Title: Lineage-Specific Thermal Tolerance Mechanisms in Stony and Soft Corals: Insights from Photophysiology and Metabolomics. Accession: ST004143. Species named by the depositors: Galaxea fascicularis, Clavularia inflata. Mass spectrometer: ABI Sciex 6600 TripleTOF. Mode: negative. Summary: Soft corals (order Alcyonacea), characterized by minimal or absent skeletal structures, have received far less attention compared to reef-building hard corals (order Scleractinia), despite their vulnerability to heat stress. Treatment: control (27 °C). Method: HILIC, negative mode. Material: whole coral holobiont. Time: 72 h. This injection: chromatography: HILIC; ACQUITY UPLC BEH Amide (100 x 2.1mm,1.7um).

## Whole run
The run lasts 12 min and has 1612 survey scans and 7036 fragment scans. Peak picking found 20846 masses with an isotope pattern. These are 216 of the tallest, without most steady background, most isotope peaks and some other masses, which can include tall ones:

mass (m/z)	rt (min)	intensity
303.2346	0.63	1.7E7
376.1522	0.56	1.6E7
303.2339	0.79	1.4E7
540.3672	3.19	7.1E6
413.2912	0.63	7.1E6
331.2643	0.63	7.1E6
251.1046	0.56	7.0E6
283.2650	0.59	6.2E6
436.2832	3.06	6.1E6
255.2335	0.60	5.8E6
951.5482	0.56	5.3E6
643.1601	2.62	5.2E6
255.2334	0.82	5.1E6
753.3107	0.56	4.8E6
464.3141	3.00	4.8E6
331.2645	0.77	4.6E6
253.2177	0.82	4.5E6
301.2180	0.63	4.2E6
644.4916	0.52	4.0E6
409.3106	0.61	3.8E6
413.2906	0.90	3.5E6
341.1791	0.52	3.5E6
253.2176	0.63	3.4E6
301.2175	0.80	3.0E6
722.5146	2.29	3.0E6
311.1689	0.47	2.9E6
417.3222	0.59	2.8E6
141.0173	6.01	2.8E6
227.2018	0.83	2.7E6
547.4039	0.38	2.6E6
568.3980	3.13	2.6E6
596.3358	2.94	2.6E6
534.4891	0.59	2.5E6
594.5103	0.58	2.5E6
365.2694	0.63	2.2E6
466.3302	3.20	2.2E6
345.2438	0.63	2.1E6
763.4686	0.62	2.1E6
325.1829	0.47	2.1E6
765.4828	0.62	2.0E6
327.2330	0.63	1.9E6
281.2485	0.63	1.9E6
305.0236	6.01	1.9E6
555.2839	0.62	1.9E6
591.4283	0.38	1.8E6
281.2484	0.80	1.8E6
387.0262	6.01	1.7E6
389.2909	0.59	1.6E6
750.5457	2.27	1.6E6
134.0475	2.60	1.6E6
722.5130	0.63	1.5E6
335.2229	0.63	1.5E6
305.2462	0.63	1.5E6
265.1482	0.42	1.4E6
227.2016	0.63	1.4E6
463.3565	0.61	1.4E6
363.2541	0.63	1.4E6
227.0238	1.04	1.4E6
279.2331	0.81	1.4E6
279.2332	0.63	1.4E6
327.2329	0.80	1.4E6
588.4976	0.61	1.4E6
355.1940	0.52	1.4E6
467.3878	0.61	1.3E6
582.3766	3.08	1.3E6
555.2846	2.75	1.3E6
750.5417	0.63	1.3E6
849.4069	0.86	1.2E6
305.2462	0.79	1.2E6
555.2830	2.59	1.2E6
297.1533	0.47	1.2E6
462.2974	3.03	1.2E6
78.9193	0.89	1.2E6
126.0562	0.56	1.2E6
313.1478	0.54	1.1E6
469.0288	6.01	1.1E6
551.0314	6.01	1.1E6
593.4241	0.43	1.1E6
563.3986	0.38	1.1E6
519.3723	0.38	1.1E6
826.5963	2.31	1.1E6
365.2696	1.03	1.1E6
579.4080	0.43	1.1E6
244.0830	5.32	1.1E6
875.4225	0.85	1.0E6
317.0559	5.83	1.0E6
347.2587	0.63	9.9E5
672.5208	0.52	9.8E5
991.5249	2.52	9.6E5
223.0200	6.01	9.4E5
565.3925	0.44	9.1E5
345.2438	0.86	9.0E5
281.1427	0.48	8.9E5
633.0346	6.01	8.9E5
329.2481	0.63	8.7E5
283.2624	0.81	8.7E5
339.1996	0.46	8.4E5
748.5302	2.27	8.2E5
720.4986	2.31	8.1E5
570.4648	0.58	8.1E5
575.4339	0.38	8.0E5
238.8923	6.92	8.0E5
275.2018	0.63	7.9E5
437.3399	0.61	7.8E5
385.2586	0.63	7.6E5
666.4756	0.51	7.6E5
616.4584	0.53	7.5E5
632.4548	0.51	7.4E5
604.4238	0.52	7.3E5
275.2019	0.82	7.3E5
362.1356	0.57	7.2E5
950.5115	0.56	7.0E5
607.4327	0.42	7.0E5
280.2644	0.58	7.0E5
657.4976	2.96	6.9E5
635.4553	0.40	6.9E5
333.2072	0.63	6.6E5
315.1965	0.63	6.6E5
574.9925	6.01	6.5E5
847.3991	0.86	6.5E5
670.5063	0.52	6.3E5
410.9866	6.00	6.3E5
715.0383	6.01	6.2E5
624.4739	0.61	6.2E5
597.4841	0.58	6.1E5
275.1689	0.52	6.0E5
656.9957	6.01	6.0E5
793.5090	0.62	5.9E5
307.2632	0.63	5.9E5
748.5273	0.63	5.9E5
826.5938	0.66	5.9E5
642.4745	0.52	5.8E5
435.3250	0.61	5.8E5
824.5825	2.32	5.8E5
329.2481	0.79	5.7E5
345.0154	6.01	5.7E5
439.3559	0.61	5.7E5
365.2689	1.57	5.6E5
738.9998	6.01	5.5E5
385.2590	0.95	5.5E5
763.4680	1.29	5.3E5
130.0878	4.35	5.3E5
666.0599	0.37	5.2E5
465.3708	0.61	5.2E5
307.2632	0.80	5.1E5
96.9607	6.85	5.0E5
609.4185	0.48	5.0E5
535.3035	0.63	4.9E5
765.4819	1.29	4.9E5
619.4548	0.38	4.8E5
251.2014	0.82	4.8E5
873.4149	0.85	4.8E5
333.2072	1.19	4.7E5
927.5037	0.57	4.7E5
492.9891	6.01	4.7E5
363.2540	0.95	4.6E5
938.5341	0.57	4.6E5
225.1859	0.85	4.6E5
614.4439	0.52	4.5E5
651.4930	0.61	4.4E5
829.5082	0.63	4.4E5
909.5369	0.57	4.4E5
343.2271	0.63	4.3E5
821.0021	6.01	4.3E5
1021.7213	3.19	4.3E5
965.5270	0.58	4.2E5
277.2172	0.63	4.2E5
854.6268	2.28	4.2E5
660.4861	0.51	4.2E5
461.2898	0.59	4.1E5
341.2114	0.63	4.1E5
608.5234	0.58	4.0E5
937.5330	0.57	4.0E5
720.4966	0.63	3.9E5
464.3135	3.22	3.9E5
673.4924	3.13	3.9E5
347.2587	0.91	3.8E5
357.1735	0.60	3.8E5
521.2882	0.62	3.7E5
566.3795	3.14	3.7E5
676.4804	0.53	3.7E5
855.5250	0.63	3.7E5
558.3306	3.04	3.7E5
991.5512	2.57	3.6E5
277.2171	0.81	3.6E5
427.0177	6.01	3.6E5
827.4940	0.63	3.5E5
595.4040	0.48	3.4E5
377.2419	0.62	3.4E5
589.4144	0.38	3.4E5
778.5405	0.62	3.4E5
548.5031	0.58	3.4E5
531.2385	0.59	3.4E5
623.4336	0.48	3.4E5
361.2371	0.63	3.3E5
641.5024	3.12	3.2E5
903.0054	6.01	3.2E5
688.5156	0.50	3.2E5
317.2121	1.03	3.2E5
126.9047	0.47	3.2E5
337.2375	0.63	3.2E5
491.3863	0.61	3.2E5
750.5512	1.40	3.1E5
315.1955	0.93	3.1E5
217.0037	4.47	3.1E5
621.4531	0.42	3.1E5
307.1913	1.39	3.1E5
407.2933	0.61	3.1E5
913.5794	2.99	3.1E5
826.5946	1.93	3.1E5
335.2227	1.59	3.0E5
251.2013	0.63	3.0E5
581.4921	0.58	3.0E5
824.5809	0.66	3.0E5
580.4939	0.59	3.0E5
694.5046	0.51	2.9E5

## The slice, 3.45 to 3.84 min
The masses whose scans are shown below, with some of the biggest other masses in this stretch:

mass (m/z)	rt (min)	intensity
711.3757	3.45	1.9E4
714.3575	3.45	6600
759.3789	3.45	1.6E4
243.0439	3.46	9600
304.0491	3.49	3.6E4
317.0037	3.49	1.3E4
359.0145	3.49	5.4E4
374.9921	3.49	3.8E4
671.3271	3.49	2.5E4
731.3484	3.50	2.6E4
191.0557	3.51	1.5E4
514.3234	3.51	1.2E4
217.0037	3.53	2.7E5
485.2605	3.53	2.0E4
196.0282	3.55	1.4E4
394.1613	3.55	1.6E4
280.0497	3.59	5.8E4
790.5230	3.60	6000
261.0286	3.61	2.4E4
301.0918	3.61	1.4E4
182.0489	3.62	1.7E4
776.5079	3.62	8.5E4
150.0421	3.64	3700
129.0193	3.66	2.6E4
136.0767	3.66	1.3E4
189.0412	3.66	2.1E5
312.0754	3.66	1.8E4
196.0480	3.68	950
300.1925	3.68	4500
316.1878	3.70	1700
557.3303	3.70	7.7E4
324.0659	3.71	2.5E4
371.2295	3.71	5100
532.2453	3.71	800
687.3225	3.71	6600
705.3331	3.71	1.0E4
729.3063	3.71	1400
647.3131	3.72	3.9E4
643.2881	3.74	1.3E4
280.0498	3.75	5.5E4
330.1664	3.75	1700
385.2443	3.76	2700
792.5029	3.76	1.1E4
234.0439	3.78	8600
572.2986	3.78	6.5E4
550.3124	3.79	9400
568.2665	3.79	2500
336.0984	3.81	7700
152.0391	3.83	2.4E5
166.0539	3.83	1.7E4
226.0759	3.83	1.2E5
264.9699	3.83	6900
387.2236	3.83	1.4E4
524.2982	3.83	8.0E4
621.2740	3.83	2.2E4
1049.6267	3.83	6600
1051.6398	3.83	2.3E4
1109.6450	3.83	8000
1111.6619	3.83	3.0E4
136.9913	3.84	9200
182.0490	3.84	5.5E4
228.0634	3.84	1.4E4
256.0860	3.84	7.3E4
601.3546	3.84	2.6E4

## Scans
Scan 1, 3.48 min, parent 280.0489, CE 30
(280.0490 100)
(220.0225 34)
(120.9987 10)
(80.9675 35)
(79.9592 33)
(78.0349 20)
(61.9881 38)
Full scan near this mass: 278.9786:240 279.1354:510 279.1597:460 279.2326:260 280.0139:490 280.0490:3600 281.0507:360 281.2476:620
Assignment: Best ion formula, uncertain: C9H14NO7S-. This scan alone may not settle the call.

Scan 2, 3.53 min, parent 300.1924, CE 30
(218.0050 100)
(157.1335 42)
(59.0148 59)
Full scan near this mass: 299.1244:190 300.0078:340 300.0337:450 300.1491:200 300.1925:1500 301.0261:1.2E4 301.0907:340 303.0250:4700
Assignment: Best ion formula, uncertain: C14H26N3O4-. This scan alone may not settle the call.

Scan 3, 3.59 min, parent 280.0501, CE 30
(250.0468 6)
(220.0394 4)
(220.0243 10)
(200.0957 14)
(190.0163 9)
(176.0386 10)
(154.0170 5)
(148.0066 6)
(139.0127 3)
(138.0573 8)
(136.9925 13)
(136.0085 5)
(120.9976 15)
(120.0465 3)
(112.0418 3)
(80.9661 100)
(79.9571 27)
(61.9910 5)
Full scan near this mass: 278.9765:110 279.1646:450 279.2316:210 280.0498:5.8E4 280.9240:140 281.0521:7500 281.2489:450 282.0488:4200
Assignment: Unknown.

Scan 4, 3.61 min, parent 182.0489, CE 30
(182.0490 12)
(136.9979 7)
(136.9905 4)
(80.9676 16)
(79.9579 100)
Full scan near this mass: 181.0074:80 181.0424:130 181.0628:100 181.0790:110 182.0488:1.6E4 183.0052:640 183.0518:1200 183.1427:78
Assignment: Ion C5H12NO4S-, likely [M-H]- of C5H13NO4S; structure open. (p = 0.98). Likely class: Organic sulfonic acids and derivatives.
Possible structures for C5H13NO4S [M-H]- (probability):
- CN(C)C(O)CCS(=O)(=O)O (in silico) (14%)
- none of these (86%)

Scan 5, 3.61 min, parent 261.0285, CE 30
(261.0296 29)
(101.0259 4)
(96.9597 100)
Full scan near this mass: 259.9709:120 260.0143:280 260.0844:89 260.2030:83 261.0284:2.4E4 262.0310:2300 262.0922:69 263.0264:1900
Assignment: Ion C6H13O9S-, likely [M-H]- of C6H14O9S; structure open. (p = 1.00). Likely class: Organic sulfuric acids and derivatives.
Peak assignments:
- 96.9597 HO4S-
- 261.0296 C6H13O9S- (precursor)
Possible structures for C6H14O9S [M-H]- (probability):
- O=S(=O)(O)OCC(O)C(O)C(O)C(O)CO (in silico) (11%)
- none of these (89%)

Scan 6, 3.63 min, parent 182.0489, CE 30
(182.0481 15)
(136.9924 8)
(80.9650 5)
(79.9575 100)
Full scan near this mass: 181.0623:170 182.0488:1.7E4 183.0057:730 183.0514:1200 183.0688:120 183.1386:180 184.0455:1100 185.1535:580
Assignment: Ion C5H12NO4S-, likely [M-H]- of C5H13NO4S; structure open. (p = 0.98). Likely class: Organic sulfonic acids and derivatives.
Peak assignments:
- 80.9650 HO3S-
- 182.0481 C5H12NO4S- (precursor)
Possible structures for C5H13NO4S [M-H]- (probability):
- CN(C)C(O)CCS(=O)(=O)O (in silico) (14%)
- none of these (86%)

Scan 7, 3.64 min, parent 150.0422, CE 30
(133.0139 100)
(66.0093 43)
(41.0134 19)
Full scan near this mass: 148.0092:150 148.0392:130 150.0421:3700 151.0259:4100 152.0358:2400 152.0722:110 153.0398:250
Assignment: The ion is C5H4N5O-. This scan alone may not settle the call.

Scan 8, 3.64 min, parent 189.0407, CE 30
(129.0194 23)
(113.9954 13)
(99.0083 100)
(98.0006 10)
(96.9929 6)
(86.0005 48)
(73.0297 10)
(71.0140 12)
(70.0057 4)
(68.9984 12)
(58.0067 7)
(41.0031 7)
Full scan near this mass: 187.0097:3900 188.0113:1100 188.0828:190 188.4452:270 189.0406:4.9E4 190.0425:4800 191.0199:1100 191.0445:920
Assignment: The ion is C7H9O6-. (p = 0.91).
Peak assignments:
- 41.0031 C2HO-
- 68.9984 C3HO2-
- 71.0140 C3H3O2-
- 73.0297 C3H5O2-
- 96.9929 C4HO3-
- 98.0006 C4H2O3-•
- 99.0083 C4H3O3-
- 113.9954 C4H2O4-•
- 129.0194 C5H5O4-

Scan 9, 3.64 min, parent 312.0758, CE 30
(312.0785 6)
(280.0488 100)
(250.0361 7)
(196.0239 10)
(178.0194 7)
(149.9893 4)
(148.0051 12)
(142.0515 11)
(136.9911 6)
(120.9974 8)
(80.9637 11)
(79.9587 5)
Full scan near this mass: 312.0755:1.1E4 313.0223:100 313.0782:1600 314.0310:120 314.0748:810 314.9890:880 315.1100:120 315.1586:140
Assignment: Precursor loses CH4O to 280.0488. Fragments with one fitting formula: 142.0515 C6H8NO3-.

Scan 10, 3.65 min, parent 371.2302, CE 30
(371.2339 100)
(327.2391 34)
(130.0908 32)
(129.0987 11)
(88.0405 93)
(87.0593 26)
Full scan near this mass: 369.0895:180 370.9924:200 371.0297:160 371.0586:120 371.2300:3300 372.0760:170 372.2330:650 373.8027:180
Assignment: Precursor loses CO2 to 327.2391. Fragments with one fitting formula: 88.0405 C3H6NO2-.

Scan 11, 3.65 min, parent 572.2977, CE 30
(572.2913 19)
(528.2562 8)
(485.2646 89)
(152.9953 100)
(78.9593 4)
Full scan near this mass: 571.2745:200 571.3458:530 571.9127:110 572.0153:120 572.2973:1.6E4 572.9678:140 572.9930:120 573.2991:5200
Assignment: Tentatively the lipid LPS 22:4 (C28H48NO9P, [M-H]-). (p = 0.55).
Peak assignments:
- 152.9953 C3H6O5P-
- 485.2646 C25H42O7P-

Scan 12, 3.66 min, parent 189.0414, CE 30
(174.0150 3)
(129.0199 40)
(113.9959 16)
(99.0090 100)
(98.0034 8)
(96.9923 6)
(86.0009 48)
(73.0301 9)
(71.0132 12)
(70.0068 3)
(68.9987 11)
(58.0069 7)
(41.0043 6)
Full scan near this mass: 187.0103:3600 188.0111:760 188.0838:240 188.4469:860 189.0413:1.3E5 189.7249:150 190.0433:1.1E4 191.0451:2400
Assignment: The ion is C7H9O6-. (p = 0.91).
Peak assignments:
- 68.9987 C3HO2-
- 71.0132 C3H3O2-
- 73.0301 C3H5O2-
- 96.9923 C4HO3-
- 99.0090 C4H3O3-
- 113.9959 C4H2O4-•
- 129.0199 C5H5O4-

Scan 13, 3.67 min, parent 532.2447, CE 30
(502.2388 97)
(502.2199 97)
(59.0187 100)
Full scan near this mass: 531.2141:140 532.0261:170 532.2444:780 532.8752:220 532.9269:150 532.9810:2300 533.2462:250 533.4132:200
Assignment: Best ion formula, uncertain: C22H44ClNO9P-. Another ion of the same compound would help confirm this. Some main peaks are unassigned, so the spectrum may be mixed.

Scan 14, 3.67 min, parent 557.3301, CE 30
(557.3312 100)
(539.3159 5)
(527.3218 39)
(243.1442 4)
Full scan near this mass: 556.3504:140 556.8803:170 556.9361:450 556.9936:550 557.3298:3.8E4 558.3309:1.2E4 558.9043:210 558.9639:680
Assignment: Ion C25H45N6O8-, likely [M-H]- of C25H46N6O8; structure open. (p = 0.80).
Peak assignments:
- 527.3218 C24H43N6O7-
- 557.3312 C25H45N6O8- (precursor)

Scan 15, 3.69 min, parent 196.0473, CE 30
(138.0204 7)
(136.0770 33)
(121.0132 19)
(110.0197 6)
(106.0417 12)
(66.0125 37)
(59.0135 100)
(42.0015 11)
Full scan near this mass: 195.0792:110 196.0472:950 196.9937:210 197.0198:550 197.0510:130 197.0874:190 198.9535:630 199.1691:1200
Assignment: The ion is C6H6N5O3-. Another ion of the same compound would help confirm this. (p = 0.97).
Peak assignments:
- 59.0135 C2H3O2-
- 106.0417 C5H4N3-

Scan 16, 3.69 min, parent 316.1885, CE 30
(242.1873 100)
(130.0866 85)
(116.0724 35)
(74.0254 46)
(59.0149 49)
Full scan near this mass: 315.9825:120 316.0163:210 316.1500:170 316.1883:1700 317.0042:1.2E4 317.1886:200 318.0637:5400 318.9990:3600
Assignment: Best ion formula, uncertain: C14H26N3O5-. (p = 0.57).
Peak assignments:
- 74.0254 C2H4NO2-
- 116.0724 C5H10NO2-
- 130.0866 C6H12NO2-
- 242.1873 C12H24N3O2-
Possible structures for C14H27N3O5 [M-H]- (probability):
- Ser-Val-Leu, CC(C)CC(NC(=O)C(NC(=O)C(N)CO)C(C)C)C(=O)O (28%)
- Ser-Val-Ile, CCC(C)C(NC(=O)C(NC(=O)C(N)CO)C(C)C)C(=O)O (5%)
- Val-Ser-Leu, CC(C)CC(NC(=O)C(CO)NC(=O)C(N)C(C)C)C(=O)O (4%)
- none of these (63%)

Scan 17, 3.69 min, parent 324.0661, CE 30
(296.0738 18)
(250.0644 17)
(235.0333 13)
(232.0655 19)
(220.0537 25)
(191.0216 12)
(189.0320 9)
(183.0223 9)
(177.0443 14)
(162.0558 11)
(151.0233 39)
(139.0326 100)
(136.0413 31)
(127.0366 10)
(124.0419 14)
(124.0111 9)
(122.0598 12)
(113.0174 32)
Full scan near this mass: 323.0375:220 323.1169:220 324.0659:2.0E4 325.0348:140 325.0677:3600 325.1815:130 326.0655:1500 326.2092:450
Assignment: Best ion formula, uncertain: C13H14N3O5S-. (p = 0.60).
Peak assignments:
- 113.0174 C4H5N2S-
- 136.0413 C7H6NO2-
- 139.0326 C6H7N2S-
- 162.0558 C9H8NO2-
- 183.0223 C7H7N2O2S-
- 191.0216 C9H5NO4-•
- 250.0644 C11H12N3O2S-

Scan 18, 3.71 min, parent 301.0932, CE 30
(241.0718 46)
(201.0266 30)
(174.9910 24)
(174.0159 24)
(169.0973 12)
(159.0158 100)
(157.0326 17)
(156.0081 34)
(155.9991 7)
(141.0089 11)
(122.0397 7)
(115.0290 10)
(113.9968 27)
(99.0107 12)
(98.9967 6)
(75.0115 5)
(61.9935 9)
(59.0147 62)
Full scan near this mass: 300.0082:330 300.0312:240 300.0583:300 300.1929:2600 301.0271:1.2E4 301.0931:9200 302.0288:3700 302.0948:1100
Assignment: Precursor loses C2H4O2 to 241.0718. Fragments with one fitting formula: 59.0147 C2H3O2-. The spectrum may be mixed.

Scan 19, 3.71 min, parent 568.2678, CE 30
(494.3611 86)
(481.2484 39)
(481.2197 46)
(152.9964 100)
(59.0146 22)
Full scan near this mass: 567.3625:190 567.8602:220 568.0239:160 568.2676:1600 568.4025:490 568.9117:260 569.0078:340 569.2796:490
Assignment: Tentatively the lipid LPS 22:6 (C28H44NO9P, [M-H]-). (p = 0.69).
Peak assignments:
- 59.0146 C2H3O2-
- 152.9964 C3H6O5P-
- 481.2484 C28H35NO6-•

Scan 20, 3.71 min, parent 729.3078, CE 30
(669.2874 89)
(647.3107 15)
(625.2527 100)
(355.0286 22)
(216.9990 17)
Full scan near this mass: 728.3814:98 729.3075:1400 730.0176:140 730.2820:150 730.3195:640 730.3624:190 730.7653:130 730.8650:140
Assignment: Precursor loses C2H4O2 to 669.2874. Tentative formulas, best first: C31H54O17P-, score 0.35.

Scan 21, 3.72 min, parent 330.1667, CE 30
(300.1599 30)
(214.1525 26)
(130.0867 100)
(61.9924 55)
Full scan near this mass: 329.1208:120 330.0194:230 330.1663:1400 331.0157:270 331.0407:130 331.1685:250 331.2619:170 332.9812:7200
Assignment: Best ion formula, uncertain: C14H24N3O6-.

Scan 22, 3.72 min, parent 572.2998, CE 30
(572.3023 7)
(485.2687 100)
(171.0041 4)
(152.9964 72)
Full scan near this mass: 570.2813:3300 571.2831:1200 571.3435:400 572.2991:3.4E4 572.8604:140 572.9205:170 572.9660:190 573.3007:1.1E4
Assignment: Tentatively the lipid LPS 22:4 (C28H48NO9P, [M-H]-). (p = 0.55).
Peak assignments:
- 152.9964 C3H6O5P-
- 485.2687 C25H42O7P-
- 572.3023 C28H47NO9P- (precursor)

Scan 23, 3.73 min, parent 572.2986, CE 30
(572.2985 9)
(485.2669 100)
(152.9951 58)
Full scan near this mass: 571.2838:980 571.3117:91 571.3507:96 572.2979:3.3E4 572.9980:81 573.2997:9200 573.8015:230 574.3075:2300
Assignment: Tentatively the lipid LPS 20:1 (C26H50NO9P, [M+Na-2H]-). Another ion of the same compound would help confirm this. (p = 0.72)

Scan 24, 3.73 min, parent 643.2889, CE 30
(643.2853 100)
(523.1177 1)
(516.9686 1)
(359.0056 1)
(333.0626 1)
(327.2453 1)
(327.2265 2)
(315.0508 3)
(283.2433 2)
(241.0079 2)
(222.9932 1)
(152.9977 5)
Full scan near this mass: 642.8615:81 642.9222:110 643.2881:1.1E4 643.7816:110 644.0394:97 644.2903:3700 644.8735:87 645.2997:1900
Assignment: The ion is C31H48O12P-. This scan alone may not settle the call.

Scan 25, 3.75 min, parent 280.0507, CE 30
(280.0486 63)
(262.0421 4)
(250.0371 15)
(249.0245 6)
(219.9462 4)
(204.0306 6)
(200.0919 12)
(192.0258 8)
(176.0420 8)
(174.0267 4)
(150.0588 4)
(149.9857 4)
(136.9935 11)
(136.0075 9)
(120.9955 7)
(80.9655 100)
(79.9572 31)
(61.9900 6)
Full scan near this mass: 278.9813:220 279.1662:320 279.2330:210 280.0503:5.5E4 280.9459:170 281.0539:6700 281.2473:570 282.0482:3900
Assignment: Ion C9H14NO7S-, likely [M-H]- of C9H15NO7S; structure open. (p = 0.75).
Peak assignments:
- 80.9655 HO3S-
- 120.9955 C3H5O3S-
- 136.0075 C3H6NO3S-
- 150.0588 C5H12NO2S-
- 200.0919 C9H14NO4-
- 280.0486 C9H14NO7S- (precursor)

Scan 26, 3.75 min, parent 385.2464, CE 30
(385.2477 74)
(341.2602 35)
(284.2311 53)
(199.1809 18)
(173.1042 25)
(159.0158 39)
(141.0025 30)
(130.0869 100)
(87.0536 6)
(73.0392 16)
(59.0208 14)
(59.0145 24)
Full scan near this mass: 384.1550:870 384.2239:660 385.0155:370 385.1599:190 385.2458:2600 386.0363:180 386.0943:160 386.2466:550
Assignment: Fragments with one fitting formula: 173.1042 C6H13N4O2-, 59.0145 C2H3O2-.

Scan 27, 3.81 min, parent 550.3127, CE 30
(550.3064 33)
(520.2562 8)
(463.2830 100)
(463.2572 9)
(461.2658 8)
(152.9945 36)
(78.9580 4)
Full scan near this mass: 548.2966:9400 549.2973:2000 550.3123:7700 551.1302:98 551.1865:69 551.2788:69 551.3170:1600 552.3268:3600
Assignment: Ion C26H49NO9P-, likely [M-H]- of C26H50NO9P; structure open. (p = 0.96). Likely class: Glycerophospholipids.
Peak assignments:
- 461.2658 C23H42O7P-
- 463.2830 C23H44O7P-

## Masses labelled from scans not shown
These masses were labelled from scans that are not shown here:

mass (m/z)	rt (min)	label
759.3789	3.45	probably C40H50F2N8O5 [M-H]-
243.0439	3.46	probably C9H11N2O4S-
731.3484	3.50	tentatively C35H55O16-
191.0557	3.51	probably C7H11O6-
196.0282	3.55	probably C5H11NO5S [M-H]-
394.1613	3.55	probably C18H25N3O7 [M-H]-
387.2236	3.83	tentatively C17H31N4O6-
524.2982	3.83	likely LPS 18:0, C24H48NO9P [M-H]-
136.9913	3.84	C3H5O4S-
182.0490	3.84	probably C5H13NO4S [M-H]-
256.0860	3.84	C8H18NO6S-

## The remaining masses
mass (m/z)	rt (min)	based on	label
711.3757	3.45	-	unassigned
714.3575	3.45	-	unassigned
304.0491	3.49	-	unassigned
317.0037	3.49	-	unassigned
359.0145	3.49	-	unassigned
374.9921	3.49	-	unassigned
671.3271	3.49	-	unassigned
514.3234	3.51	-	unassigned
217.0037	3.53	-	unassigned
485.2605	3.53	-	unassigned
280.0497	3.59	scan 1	tentatively C9H14NO7S-
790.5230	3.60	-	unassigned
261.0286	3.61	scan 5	probably C6H14O9S [M-H]-
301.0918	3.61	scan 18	unassigned
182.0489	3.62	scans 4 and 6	probably C5H13NO4S [M-H]-
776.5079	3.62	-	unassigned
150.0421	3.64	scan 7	probably C5H4N5O-
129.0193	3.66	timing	probably an in-source fragment of the molecule that gives 189.0412 (C7H9O6-)
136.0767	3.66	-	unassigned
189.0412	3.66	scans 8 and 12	C7H9O6-
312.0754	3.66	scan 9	unassigned
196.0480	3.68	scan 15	probably C6H6N5O3-
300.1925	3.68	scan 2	tentatively C14H26N3O4-
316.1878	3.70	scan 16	tentatively C14H26N3O5-
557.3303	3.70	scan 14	probably C25H46N6O8 [M-H]-
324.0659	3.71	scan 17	tentatively C13H14N3O5S-
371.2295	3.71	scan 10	unassigned
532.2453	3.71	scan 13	tentatively C22H44ClNO9P- (the spectrum may be mixed)
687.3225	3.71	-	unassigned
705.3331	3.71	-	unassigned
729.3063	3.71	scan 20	unassigned
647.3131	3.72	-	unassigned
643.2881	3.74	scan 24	probably C31H48O12P-
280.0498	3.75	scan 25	probably C9H15NO7S [M-H]-
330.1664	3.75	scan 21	tentatively C14H24N3O6-
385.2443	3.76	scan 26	unassigned
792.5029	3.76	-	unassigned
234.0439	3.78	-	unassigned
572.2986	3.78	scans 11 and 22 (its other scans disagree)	tentatively LPS 22:4, C28H48NO9P [M-H]-
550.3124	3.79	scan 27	probably C26H50NO9P [M-H]-
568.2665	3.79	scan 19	tentatively LPS 22:6, C28H44NO9P [M-H]-
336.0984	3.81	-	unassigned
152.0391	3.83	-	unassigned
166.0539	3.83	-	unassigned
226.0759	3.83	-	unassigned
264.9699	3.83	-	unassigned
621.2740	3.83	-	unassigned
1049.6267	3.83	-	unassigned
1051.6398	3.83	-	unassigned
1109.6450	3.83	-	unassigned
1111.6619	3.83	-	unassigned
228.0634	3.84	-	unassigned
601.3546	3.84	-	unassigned